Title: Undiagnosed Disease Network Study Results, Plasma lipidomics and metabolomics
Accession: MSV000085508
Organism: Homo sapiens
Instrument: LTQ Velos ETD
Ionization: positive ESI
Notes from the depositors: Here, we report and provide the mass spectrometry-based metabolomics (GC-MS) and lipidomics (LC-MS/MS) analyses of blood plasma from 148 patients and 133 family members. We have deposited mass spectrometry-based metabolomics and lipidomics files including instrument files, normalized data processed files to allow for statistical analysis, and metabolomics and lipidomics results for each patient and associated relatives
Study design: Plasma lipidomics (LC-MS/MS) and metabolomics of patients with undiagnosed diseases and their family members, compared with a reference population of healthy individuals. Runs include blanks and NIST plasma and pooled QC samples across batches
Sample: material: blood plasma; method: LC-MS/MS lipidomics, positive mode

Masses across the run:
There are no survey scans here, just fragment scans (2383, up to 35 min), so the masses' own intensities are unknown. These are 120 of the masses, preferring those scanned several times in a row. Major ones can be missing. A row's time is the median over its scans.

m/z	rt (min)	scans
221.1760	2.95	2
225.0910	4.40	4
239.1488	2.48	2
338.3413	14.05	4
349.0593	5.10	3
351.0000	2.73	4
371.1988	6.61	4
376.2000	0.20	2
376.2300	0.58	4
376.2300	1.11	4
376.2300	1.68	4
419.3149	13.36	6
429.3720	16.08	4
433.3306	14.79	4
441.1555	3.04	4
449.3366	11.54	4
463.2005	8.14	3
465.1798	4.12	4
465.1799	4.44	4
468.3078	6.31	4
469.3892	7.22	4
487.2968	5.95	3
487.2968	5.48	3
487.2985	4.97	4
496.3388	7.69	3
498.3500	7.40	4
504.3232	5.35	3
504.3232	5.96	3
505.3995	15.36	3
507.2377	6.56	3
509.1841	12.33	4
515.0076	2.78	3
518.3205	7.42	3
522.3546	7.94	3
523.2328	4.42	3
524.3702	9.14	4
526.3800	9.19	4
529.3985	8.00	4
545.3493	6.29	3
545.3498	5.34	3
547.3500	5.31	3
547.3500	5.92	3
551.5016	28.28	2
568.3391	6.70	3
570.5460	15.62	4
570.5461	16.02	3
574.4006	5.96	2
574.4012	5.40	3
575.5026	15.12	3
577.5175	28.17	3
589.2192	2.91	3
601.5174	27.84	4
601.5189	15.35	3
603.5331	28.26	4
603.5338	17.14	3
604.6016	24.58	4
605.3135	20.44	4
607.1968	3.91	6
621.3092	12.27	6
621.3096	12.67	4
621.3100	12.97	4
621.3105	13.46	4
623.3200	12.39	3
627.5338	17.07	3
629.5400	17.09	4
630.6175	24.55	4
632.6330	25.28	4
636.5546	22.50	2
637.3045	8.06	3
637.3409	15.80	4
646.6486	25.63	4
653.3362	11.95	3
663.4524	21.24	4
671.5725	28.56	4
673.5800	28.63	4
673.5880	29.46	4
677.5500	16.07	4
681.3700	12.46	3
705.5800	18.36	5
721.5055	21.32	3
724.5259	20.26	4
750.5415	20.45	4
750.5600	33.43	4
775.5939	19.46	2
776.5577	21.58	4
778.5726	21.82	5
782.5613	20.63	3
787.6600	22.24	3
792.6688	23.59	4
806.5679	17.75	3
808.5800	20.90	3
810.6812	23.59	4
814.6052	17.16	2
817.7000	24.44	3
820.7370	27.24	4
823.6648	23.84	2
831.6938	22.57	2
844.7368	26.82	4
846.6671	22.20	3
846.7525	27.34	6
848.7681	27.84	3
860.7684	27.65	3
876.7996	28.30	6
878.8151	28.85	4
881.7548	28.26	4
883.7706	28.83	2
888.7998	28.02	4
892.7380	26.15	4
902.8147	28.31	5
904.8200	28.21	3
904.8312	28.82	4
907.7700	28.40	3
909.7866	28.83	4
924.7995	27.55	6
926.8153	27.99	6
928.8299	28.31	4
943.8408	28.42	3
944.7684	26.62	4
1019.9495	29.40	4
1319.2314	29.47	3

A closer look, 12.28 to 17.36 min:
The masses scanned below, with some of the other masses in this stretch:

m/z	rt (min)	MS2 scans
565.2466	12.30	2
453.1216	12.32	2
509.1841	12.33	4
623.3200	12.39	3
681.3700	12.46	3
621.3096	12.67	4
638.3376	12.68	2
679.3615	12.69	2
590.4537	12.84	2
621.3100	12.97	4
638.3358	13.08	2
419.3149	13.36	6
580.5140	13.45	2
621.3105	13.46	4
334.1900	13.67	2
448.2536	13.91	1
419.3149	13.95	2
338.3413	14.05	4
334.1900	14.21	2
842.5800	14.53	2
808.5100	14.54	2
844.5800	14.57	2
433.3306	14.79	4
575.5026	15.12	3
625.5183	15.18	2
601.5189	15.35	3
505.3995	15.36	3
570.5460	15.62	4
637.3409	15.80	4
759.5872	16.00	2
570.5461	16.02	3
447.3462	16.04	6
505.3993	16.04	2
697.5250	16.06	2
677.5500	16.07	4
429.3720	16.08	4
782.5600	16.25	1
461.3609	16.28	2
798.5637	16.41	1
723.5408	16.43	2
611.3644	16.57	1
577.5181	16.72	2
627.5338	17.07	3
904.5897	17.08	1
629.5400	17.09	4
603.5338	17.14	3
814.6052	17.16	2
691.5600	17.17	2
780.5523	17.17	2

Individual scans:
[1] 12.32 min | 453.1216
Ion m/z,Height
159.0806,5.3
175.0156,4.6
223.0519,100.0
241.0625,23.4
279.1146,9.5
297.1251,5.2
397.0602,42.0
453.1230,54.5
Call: Losses from the precursor: C4H8 to 397.0602. Candidate ion formulas, none certain: C21H27O7P2+, score 0.30.

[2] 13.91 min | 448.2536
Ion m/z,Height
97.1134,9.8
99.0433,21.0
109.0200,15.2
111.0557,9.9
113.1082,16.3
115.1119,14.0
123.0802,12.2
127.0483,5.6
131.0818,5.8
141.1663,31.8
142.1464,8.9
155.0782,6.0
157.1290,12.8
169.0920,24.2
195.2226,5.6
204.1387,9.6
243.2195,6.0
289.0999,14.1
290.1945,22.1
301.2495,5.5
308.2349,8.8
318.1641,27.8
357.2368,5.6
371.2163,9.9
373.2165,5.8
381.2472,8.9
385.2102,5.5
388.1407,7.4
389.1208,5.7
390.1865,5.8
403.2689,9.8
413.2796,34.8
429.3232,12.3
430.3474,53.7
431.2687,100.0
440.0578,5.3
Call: Small ions: 131.0818 C5H11N2O2+, 123.0802 C8H11O+, 115.1119 C7H15O+, 111.0557 C5H7N2O+.

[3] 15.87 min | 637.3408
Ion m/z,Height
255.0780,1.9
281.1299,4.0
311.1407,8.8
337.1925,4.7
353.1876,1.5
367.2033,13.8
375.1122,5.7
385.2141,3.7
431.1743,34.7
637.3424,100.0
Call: Candidate ion formulas, none certain: C34H55O7P2+, score 0.62. Top candidate: [M+H]+ of C34H54O7P2. Assuming C34H55O7P2+: assigned product ions: 431.1743 C20H33O6P2+, 375.1122 C16H25O6P2+, 367.2033 C20H32O4P+, 353.1876 C19H30O4P+, 337.1925 C19H30O3P+, 311.1407 C16H24O4P+, 281.1299 C15H22O3P+, 255.0780 C12H16O4P+.

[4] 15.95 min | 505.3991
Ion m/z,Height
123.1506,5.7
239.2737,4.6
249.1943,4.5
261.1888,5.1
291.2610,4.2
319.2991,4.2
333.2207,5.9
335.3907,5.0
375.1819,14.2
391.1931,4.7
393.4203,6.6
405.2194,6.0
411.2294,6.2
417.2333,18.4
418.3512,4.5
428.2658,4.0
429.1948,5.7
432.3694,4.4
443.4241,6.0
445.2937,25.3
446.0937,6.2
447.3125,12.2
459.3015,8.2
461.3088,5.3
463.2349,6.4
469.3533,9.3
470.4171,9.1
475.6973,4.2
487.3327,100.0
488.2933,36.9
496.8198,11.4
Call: Best ion formula, uncertain: C30H53N2O4+. This scan alone may not settle the call.

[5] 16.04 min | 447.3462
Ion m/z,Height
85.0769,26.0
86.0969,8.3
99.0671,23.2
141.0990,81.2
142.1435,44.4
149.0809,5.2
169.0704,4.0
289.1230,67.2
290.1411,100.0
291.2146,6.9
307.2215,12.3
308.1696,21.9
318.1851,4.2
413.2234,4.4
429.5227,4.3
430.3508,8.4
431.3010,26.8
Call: Best ion formula, uncertain: C28H47O4+. This scan alone may not settle the call. Some main peaks are unassigned, so the spectrum may be mixed.

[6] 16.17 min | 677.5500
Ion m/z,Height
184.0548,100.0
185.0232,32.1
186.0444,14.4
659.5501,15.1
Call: Best ion formula, uncertain: C37H76N2O6P+. What was isolated is the M+2 isotope of that ion.

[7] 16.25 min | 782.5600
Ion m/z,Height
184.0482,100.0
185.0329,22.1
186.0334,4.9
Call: Best ion formula, uncertain: C44H79NO8P+. What was isolated is the M+2 isotope of that ion.

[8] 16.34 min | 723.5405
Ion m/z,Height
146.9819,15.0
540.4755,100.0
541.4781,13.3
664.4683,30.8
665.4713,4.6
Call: Tentatively the lipid SM 34:2;O2 (C39H77N2O6P, [M+Na]+). Confidence 0.53.
Assigned peaks: 664.4683 = C36H68NNaO6P+ (C3H9N lost); 146.9819 = C2H5NaO4P+

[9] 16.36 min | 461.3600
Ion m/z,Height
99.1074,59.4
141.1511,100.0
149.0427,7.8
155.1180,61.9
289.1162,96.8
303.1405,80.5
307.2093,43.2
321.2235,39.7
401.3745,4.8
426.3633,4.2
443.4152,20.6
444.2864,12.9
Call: Best ion formula, uncertain: C29H49O4+. This scan alone may not settle the call. Some main peaks are unassigned, so the spectrum may be mixed.

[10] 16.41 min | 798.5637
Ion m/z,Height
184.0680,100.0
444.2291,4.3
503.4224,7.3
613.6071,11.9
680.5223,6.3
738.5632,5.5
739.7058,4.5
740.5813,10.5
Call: Ion formula C44H81NO9P+; adduct and structure open.

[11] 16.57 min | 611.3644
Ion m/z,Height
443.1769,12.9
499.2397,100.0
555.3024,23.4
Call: Best ion formula, uncertain: C40H52O3P+. Confidence 0.66. Likely class: Benzene and substituted derivatives.
Assigned peaks: 555.3024 = C36H44O3P+ (C4H8 lost); 499.2397 = C32H36O3P+ (C8H16 lost); 443.1769 = C28H28O3P+ (C12H24 lost)
Ranked candidates for C40H51O3P [M+H]+: CC(C)(C)c1ccc(OP(Oc2ccc(-c3ccccc3)cc2)Oc2ccc(C(C)(C)C)cc2C(C)(C)C)c(C(C)(C)C)c1 (in silico) (10%); other (90%)

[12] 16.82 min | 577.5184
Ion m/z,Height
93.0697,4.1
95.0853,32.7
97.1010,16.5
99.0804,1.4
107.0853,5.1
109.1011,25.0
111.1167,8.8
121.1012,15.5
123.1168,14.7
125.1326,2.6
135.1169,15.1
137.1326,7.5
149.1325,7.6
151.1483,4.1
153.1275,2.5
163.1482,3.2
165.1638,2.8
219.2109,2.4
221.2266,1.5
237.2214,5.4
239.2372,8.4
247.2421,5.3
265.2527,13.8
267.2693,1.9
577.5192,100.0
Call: Ion formula C37H69O4+; adduct and structure open. Confidence 1.00. Likely class: Glycerolipids.
Assigned peaks: 577.5192 = C37H69O4+ precursor; 265.2527 = C18H33O+; 247.2421 = C18H31+; 239.2372 = C16H31O+; 237.2214 = C16H29O+; 221.2266 = C16H29+; 219.2109 = C16H27+; 165.1638 = C12H21+; 163.1482 = C12H19+; 153.1275 = C10H17O+; 151.1483 = C11H19+; 149.1325 = C11H17+; 137.1326 = C10H17+; 135.1169 = C10H15+; 125.1326 = C9H17+; 123.1168 = C9H15+; 121.1012 = C9H13+; 111.1167 = C8H15+; 109.1011 = C8H13+; 107.0853 = C8H11+; 99.0804 = C6H11O+; 97.1010 = C7H13+; 95.0853 = C7H11+; 93.0697 = C7H9+

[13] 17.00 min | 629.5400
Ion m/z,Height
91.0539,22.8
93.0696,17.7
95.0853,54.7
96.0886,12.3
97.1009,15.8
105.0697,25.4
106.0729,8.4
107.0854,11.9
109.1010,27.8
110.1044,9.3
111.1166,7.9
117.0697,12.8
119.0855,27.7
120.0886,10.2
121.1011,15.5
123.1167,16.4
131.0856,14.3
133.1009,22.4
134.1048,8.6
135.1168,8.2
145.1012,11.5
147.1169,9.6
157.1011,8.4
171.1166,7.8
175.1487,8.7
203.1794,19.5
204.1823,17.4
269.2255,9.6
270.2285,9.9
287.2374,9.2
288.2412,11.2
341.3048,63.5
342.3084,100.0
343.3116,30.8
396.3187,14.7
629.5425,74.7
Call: Best ion formula, uncertain: C41H71O4+. What was isolated is the M+2 isotope of that ion. Confidence 0.58.

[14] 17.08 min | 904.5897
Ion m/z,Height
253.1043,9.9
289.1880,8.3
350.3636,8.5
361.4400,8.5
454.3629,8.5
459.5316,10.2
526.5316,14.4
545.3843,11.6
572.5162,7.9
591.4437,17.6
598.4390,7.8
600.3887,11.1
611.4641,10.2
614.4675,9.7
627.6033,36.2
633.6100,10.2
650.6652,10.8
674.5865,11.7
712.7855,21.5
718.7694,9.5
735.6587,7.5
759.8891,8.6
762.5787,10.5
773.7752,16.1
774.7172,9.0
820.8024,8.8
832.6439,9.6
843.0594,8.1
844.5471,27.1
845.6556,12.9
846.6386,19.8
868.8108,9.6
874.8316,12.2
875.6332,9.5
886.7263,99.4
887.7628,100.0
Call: Best ion formula, uncertain: C47H87NO13P+. Some main peaks are unassigned, so the spectrum may be mixed.

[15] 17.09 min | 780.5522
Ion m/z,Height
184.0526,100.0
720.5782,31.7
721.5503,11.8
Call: C44H79NO8P+; most likely C44H78NO8P as [M+H]+. No structure assigned. Confidence 0.85. Likely class: Glycerophospholipids.
Assigned peaks: 721.5503 = C43H78O6P+ (CHNO2 lost)

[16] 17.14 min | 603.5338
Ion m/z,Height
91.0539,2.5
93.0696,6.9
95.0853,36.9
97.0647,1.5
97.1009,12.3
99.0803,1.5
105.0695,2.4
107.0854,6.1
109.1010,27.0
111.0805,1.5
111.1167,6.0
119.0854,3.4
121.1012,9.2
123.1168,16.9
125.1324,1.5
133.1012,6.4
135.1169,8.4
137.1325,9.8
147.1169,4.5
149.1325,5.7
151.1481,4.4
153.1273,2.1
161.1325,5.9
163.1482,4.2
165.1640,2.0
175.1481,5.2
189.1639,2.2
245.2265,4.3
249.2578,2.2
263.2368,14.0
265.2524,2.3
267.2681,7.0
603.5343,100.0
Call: C39H71O4+; most likely C39H72O5 as [M+H-H2O]+. No structure assigned. Confidence 0.92. Likely class: Glycerolipids.
Assigned peaks: 603.5343 = C39H71O4+ precursor; 267.2681 = C18H35O+; 265.2524 = C18H33O+; 263.2368 = C18H31O+; 249.2578 = C18H33+; 245.2265 = C18H29+; 189.1639 = C14H21+; 175.1481 = C13H19+; 165.1640 = C12H21+; 163.1482 = C12H19+; 161.1325 = C12H17+; 153.1273 = C10H17O+; 151.1481 = C11H19+; 149.1325 = C11H17+; 147.1169 = C11H15+; 137.1325 = C10H17+; 135.1169 = C10H15+; 133.1012 = C10H13+; 125.1324 = C9H17+; 123.1168 = C9H15+; 121.1012 = C9H13+; 119.0854 = C9H11+; 111.1167 = C8H15+; 111.0805 = C7H11O+; 109.1010 = C8H13+; 107.0854 = C8H11+; 105.0695 = C8H9+; 99.0803 = C6H11O+; 97.1009 = C7H13+; 97.0647 = C6H9O+; 95.0853 = C7H11+; 93.0696 = C7H9+; 91.0539 = C7H7+

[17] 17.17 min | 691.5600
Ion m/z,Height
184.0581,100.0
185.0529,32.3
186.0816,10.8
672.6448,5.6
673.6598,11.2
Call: Likely inorganic or metal-containing ion. This scan alone may not settle the call. Confidence 0.75.

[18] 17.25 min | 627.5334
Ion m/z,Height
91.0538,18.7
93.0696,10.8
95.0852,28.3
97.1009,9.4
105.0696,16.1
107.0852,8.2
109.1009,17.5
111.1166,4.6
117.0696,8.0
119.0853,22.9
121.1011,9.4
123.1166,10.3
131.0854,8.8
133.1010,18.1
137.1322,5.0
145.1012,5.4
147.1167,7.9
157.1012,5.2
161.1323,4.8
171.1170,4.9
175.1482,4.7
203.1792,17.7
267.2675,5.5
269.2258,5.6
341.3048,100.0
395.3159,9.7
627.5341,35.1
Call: Best ion formula, uncertain: C41H71O4+.
Assigned peaks: 627.5341 = C41H71O4+ precursor; 395.3159 = C24H43O4+; 341.3048 = C21H41O3+; 269.2258 = C20H29+; 267.2675 = C18H35O+; 203.1792 = C15H23+; 175.1482 = C13H19+; 171.1170 = C13H15+; 161.1323 = C12H17+; 157.1012 = C12H13+; 147.1167 = C11H15+; 145.1012 = C11H13+; 137.1322 = C10H17+; 133.1010 = C10H13+; 131.0854 = C10H11+; 123.1166 = C9H15+; 121.1011 = C9H13+; 119.0853 = C9H11+; 117.0696 = C9H9+; 111.1166 = C8H15+; 109.1009 = C8H13+; 107.0852 = C8H11+; 105.0696 = C8H9+; 97.1009 = C7H13+; 95.0852 = C7H11+; 93.0696 = C7H9+; 91.0538 = C7H7+

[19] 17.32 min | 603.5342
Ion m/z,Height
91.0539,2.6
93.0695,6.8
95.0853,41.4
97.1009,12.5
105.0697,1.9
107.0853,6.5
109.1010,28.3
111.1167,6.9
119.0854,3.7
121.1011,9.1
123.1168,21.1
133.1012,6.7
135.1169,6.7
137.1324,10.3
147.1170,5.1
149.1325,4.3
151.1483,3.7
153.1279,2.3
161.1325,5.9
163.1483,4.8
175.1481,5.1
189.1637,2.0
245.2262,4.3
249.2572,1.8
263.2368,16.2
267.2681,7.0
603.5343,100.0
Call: C39H71O4+; most likely C39H72O5 as [M+H-H2O]+. No structure assigned. Confidence 0.92. Likely class: Glycerolipids.
Assigned peaks: 603.5343 = C39H71O4+ precursor; 267.2681 = C18H35O+; 263.2368 = C18H31O+; 249.2572 = C18H33+; 245.2262 = C18H29+; 189.1637 = C14H21+; 175.1481 = C13H19+; 163.1483 = C12H19+; 161.1325 = C12H17+; 153.1279 = C10H17O+; 151.1483 = C11H19+; 149.1325 = C11H17+; 147.1170 = C11H15+; 137.1324 = C10H17+; 135.1169 = C10H15+; 133.1012 = C10H13+; 123.1168 = C9H15+; 121.1011 = C9H13+; 119.0854 = C9H11+; 111.1167 = C8H15+; 109.1010 = C8H13+; 107.0853 = C8H11+; 105.0697 = C8H9+; 97.1009 = C7H13+; 95.0853 = C7H11+; 93.0695 = C7H9+; 91.0539 = C7H7+

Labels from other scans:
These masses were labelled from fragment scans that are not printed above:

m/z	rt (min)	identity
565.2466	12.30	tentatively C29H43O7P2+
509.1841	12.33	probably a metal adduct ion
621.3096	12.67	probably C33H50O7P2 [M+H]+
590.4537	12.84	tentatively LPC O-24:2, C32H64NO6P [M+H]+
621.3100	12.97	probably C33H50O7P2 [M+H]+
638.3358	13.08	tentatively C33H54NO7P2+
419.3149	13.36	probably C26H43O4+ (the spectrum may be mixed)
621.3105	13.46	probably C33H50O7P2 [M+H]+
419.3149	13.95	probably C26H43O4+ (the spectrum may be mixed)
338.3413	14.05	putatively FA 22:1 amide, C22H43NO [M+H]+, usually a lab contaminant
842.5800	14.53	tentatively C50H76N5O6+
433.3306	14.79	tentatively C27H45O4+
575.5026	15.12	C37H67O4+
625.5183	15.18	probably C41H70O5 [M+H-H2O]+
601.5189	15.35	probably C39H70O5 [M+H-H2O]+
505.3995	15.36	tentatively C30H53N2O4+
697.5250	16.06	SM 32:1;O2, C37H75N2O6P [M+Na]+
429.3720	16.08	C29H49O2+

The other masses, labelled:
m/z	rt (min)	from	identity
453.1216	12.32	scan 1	no label
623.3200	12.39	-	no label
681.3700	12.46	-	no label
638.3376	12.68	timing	probably [M+NH4]+ of the molecule that gives 621.3096 (C33H50O7P2)
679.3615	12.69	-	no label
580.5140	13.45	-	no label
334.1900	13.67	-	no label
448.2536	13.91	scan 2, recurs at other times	no label (perhaps background, or a peak's tail)
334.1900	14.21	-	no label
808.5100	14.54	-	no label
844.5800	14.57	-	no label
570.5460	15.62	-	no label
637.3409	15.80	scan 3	no label
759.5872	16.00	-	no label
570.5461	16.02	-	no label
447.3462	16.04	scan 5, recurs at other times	tentatively C28H47O4+ (the spectrum may be mixed) (perhaps background, or a peak's tail)
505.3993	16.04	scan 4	tentatively C30H53N2O4+
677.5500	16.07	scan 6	perhaps an isotope peak of C37H76N2O6P+
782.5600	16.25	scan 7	perhaps an isotope peak of C44H79NO8P+
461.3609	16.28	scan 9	tentatively C29H49O4+ (the spectrum may be mixed)
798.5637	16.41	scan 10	probably C44H81NO9P+
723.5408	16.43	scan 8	tentatively SM 34:2;O2, C39H77N2O6P [M+Na]+
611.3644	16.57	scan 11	tentatively C40H52O3P+
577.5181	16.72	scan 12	C37H69O4+
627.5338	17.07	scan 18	tentatively C41H71O4+
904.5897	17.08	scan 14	tentatively C47H87NO13P+ (the spectrum may be mixed)
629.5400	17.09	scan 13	perhaps an isotope peak of C41H71O4+
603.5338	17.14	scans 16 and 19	probably C39H72O5 [M+H-H2O]+
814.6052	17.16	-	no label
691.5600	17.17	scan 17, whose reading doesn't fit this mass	no label
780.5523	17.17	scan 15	probably C44H78NO8P [M+H]+

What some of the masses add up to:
- At 12.67 min, 2 masses probably come from one molecule, C33H50O7P2: 621.3096 [M+H]+ and 638.3376 [M+NH4]+.